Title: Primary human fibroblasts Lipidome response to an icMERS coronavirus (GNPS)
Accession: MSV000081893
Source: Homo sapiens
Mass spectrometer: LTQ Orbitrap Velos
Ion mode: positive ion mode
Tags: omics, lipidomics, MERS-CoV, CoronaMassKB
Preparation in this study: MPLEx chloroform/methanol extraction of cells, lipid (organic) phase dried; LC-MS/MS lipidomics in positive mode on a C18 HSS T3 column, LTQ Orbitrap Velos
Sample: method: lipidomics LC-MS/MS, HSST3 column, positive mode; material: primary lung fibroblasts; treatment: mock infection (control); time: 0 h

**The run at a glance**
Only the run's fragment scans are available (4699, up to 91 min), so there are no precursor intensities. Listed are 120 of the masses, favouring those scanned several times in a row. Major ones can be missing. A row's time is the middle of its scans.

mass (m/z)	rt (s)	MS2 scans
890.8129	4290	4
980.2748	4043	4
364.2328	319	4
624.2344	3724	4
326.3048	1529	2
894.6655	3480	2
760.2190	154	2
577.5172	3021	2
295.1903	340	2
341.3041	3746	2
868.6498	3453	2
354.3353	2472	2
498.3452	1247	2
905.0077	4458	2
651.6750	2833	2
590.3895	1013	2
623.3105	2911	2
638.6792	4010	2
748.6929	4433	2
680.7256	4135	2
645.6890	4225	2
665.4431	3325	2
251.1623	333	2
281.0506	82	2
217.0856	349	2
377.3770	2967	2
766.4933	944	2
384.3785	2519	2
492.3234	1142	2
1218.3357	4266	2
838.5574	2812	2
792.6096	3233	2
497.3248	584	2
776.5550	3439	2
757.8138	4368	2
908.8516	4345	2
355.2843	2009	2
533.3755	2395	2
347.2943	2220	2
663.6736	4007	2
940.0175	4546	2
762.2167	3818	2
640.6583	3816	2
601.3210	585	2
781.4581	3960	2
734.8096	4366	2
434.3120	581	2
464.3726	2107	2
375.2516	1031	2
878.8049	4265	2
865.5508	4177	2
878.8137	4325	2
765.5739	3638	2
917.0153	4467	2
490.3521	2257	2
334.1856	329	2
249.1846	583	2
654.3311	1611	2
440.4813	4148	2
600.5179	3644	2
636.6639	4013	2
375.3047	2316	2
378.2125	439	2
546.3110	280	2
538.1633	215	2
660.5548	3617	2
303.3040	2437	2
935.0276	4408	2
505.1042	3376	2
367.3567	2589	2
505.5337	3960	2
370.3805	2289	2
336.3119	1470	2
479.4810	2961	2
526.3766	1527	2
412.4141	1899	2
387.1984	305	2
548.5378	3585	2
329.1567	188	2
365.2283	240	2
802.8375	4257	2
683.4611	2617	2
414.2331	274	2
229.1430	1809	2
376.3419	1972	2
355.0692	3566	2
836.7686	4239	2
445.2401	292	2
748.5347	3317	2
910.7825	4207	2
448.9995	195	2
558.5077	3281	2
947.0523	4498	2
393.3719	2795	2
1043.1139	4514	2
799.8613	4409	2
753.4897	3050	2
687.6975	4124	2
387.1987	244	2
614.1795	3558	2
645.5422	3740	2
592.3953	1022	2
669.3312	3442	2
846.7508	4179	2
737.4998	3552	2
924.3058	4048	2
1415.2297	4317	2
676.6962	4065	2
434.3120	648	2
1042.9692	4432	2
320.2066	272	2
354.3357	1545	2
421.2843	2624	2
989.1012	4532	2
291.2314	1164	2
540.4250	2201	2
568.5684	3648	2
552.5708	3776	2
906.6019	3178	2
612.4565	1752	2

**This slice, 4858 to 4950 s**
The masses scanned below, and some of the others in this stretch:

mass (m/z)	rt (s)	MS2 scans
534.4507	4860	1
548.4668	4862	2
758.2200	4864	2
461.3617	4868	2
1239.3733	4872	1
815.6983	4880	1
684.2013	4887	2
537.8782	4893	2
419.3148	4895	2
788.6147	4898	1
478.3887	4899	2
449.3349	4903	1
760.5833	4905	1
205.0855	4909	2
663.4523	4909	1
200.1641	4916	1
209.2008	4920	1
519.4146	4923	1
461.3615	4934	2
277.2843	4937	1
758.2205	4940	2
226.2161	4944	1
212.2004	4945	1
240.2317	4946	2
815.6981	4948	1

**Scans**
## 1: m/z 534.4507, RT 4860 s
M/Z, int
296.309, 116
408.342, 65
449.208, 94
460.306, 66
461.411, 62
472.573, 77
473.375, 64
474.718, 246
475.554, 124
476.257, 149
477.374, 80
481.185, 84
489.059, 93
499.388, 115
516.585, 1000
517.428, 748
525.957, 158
Tentative composition C33H60NO4+. A better scan would help confirm this.

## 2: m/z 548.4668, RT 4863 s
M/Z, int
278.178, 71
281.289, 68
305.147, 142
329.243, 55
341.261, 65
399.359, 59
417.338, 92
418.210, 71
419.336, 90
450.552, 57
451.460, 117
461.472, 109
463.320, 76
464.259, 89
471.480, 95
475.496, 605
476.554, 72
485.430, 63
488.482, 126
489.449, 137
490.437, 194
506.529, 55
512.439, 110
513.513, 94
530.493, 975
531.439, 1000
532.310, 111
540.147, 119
Tentative composition C34H62NO4+.

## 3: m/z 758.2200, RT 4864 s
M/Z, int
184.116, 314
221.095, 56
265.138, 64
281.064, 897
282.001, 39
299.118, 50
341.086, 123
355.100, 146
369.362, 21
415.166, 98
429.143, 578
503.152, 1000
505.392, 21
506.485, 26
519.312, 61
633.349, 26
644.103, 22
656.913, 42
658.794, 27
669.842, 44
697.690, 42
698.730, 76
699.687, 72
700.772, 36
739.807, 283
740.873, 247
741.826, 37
Likely siloxane background ion. A better scan would help confirm this.

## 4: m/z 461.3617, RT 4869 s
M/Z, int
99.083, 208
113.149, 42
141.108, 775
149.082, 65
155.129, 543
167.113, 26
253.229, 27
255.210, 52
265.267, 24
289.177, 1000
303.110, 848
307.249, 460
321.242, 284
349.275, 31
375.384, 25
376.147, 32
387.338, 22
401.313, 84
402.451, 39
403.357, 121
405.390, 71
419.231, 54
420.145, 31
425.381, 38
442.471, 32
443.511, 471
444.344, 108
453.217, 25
Tentative composition C29H49O4+. A better scan would help confirm this. Some main peaks are unassigned, so the spectrum may be mixed.

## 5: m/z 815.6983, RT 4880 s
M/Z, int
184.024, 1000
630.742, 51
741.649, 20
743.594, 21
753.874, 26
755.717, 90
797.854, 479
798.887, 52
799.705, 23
Tentative composition C47H96N2O6P+. A better scan would help confirm this.

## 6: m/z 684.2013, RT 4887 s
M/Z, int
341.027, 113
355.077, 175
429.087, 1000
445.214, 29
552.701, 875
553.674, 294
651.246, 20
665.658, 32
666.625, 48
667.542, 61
Likely siloxane background ion. A better scan would help confirm this.

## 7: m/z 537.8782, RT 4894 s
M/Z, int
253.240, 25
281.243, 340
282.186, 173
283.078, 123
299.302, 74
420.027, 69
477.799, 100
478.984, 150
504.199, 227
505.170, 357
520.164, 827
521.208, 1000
Likely inorganic or metal-containing ion. A better scan would help confirm this.

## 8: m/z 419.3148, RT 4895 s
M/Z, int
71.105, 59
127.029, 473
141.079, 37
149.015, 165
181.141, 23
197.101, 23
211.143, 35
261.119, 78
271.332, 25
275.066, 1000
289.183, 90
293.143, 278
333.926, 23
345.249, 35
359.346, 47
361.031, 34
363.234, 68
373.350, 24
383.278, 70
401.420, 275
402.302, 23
Tentative composition C26H43O4+. A better scan would help confirm this. Some main peaks are unassigned, so the spectrum may be mixed.

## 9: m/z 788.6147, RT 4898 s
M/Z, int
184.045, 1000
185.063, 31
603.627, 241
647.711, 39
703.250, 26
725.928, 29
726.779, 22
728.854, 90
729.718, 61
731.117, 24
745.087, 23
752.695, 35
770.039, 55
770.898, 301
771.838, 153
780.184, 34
Tentative composition C44H87NO8P+.

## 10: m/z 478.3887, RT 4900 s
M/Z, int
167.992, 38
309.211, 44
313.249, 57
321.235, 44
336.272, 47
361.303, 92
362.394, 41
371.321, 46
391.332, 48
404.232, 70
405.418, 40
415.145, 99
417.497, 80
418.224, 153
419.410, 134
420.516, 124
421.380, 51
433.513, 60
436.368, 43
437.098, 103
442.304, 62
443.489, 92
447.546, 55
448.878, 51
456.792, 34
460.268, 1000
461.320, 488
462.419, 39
Tentative composition C29H52NO4+. A better scan would help confirm this.

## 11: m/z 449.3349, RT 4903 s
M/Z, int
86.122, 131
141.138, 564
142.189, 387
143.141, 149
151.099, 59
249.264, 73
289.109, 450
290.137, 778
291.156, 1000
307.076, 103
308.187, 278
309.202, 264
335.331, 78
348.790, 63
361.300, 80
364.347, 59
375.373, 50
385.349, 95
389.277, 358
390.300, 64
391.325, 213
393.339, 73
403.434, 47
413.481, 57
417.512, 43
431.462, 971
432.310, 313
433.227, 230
Losses from the precursor: NH3 to 432.310. By mass alone: 141.138 C8H17N2+.

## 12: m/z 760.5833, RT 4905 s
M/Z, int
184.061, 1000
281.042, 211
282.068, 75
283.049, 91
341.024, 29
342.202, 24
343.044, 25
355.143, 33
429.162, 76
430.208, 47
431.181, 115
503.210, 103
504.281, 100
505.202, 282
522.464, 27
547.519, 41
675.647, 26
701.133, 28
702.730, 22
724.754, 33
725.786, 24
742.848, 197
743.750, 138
Composition C42H83NO8P+; not identified further.

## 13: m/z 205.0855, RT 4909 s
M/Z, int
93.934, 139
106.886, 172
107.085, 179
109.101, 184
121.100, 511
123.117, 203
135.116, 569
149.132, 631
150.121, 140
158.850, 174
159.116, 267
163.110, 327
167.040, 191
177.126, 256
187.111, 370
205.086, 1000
Composition C12H13O3+; not identified further. A better scan would help confirm this.

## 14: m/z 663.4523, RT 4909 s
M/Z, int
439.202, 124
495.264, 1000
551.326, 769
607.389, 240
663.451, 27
[M+H]+ of C42H63O4P; probably Tris(2,4-di-tert-butylphenyl)phosphate, CC(C)(C)c1ccc(OP(=O)(Oc2ccc(C(C)(C)C)cc2C(C)(C)C)Oc2ccc(C(C)(C)C)cc2C(C)(C)C)c(C(C)(C)C)c1 or a near isomer.
Ranked candidates for C42H63O4P [M+H]+: 0.49 Tris(2,4-di-tert-butylphenyl)phosphate, CC(C)(C)c1ccc(OP(=O)(Oc2ccc(C(C)(C)C)cc2C(C)(C)C)Oc2ccc(C(C)(C)C)cc2C(C)(C)C)c(C(C)(C)C)c1; 0.04 tris(3,5-ditert-butylphenyl) phosphate, CC(C)(C)c1cc(OP(=O)(Oc2cc(C(C)(C)C)cc(C(C)(C)C)c2)Oc2cc(C(C)(C)C)cc(C(C)(C)C)c2)cc(C(C)(C)C)c1; 0.47 something else
Assigned peaks: 663.451 C42H64O4P+ precursor; 607.389 C38H56O4P+ (C4H8 lost); 551.326 C34H48O4P+ (C8H16 lost); 495.264 C30H40O4P+ (C12H24 lost); 439.202 C26H32O4P+

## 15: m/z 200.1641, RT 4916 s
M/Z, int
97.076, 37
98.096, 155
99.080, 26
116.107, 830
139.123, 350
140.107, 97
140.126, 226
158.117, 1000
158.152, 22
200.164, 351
Ion C11H22NO2+, likely [M+H]+ of C11H21NO2; structure open.
Assigned peaks: 200.164 C11H22NO2+ precursor; 158.117 C8H16NO2+ (C3H6 lost); 140.107 C8H14NO+ (C3H8O lost); 116.107 C6H14NO+ (C5H8O lost); 98.096 C6H12N+ (C5H10O2 lost)

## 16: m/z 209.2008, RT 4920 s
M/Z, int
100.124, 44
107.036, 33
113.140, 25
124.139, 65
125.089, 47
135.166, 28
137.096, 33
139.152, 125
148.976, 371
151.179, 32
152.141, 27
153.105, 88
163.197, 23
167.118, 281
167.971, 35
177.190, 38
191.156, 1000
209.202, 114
Composition C13H25N2+; not identified further. A better scan would help confirm this. Some main peaks are unassigned, so the spectrum may be mixed.

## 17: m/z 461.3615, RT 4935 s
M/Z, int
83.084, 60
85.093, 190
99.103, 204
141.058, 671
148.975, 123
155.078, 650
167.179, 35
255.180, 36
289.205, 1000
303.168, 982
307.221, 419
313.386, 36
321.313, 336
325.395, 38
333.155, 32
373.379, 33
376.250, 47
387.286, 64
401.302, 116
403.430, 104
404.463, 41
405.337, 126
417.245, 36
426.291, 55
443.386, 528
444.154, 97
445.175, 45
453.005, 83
Tentative composition C29H49O4+. Some main peaks are unassigned, so the spectrum may be mixed.

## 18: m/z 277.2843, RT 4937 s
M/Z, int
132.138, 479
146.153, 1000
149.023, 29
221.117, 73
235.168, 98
By mass alone: 146.153 C8H20NO+, 132.138 C7H18NO+.

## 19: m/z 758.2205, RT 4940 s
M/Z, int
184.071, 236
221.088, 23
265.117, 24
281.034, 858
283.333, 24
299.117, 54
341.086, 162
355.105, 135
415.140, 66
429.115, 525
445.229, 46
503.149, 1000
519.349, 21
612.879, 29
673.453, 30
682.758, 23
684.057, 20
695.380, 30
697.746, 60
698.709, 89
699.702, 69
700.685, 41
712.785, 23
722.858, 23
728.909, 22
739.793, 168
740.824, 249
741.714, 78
Likely siloxane background ion. A better scan would help confirm this.

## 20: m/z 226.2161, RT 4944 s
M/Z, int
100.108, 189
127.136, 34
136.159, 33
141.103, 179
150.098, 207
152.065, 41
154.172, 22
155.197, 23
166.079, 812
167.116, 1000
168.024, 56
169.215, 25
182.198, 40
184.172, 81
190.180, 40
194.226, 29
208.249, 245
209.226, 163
Tentative composition C14H28NO+. A better scan would help confirm this. Some main peaks are unassigned, so the spectrum may be mixed.

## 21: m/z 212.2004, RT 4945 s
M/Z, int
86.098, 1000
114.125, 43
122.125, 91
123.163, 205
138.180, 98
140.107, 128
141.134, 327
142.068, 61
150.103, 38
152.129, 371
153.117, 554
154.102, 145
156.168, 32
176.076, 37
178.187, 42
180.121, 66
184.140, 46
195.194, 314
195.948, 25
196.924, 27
Tentative composition C13H26NO+. Some main peaks are unassigned, so the spectrum may be mixed.

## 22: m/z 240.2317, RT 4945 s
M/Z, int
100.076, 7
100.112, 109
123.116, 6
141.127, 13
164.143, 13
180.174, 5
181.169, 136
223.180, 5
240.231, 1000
Tentative composition C15H30NO+.

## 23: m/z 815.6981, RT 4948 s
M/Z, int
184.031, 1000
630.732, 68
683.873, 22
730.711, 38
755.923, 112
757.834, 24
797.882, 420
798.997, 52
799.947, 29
Tentatively the lipid SM 42:1;O2 (C47H95N2O6P, [M+H]+).

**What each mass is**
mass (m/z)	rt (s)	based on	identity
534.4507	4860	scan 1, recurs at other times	tentatively C33H60NO4+ (perhaps background, or a peak's tail)
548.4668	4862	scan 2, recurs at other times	tentatively C34H62NO4+ (perhaps background, or a peak's tail)
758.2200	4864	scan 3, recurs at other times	probably a siloxane background ion (perhaps background, or a peak's tail)
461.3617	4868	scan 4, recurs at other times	tentatively C29H49O4+ (the spectrum may be mixed) (perhaps background, or a peak's tail)
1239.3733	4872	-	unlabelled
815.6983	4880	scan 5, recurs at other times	tentatively C47H96N2O6P+ (perhaps background, or a peak's tail)
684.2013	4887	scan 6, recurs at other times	probably a siloxane background ion (perhaps background, or a peak's tail)
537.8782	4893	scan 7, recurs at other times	probably an inorganic or metal-containing ion (perhaps background, or a peak's tail)
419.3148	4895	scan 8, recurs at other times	tentatively C26H43O4+ (the spectrum may be mixed) (perhaps background, or a peak's tail)
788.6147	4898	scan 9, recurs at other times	tentatively C44H87NO8P+ (perhaps background, or a peak's tail)
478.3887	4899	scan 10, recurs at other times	tentatively C29H52NO4+ (perhaps background, or a peak's tail)
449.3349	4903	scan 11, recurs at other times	unlabelled (perhaps background, or a peak's tail)
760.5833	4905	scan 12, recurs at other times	probably C42H83NO8P+ (perhaps background, or a peak's tail)
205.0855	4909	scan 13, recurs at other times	probably C12H13O3+ (perhaps background, or a peak's tail)
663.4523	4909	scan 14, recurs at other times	likely Tris(2,4-di-tert-butylphenyl)phosphate or an isomer, C42H63O4P [M+H]+, usually a lab contaminant (perhaps background, or a peak's tail)
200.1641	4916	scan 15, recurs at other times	probably C11H21NO2 [M+H]+ (perhaps background, or a peak's tail)
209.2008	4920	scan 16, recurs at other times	probably C13H25N2+ (the spectrum may be mixed) (perhaps background, or a peak's tail)
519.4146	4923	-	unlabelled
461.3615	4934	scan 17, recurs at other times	tentatively C29H49O4+ (the spectrum may be mixed) (perhaps background, or a peak's tail)
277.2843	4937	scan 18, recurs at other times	unlabelled (perhaps background, or a peak's tail)
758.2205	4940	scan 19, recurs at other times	probably a siloxane background ion (perhaps background, or a peak's tail)
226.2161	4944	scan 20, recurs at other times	tentatively C14H28NO+ (the spectrum may be mixed) (perhaps background, or a peak's tail)
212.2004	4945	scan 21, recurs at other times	tentatively C13H26NO+ (the spectrum may be mixed) (perhaps background, or a peak's tail)
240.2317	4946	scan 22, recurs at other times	tentatively C15H30NO+ (perhaps background, or a peak's tail)
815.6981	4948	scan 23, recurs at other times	tentatively SM 42:1;O2, C47H95N2O6P [M+H]+ (perhaps background, or a peak's tail)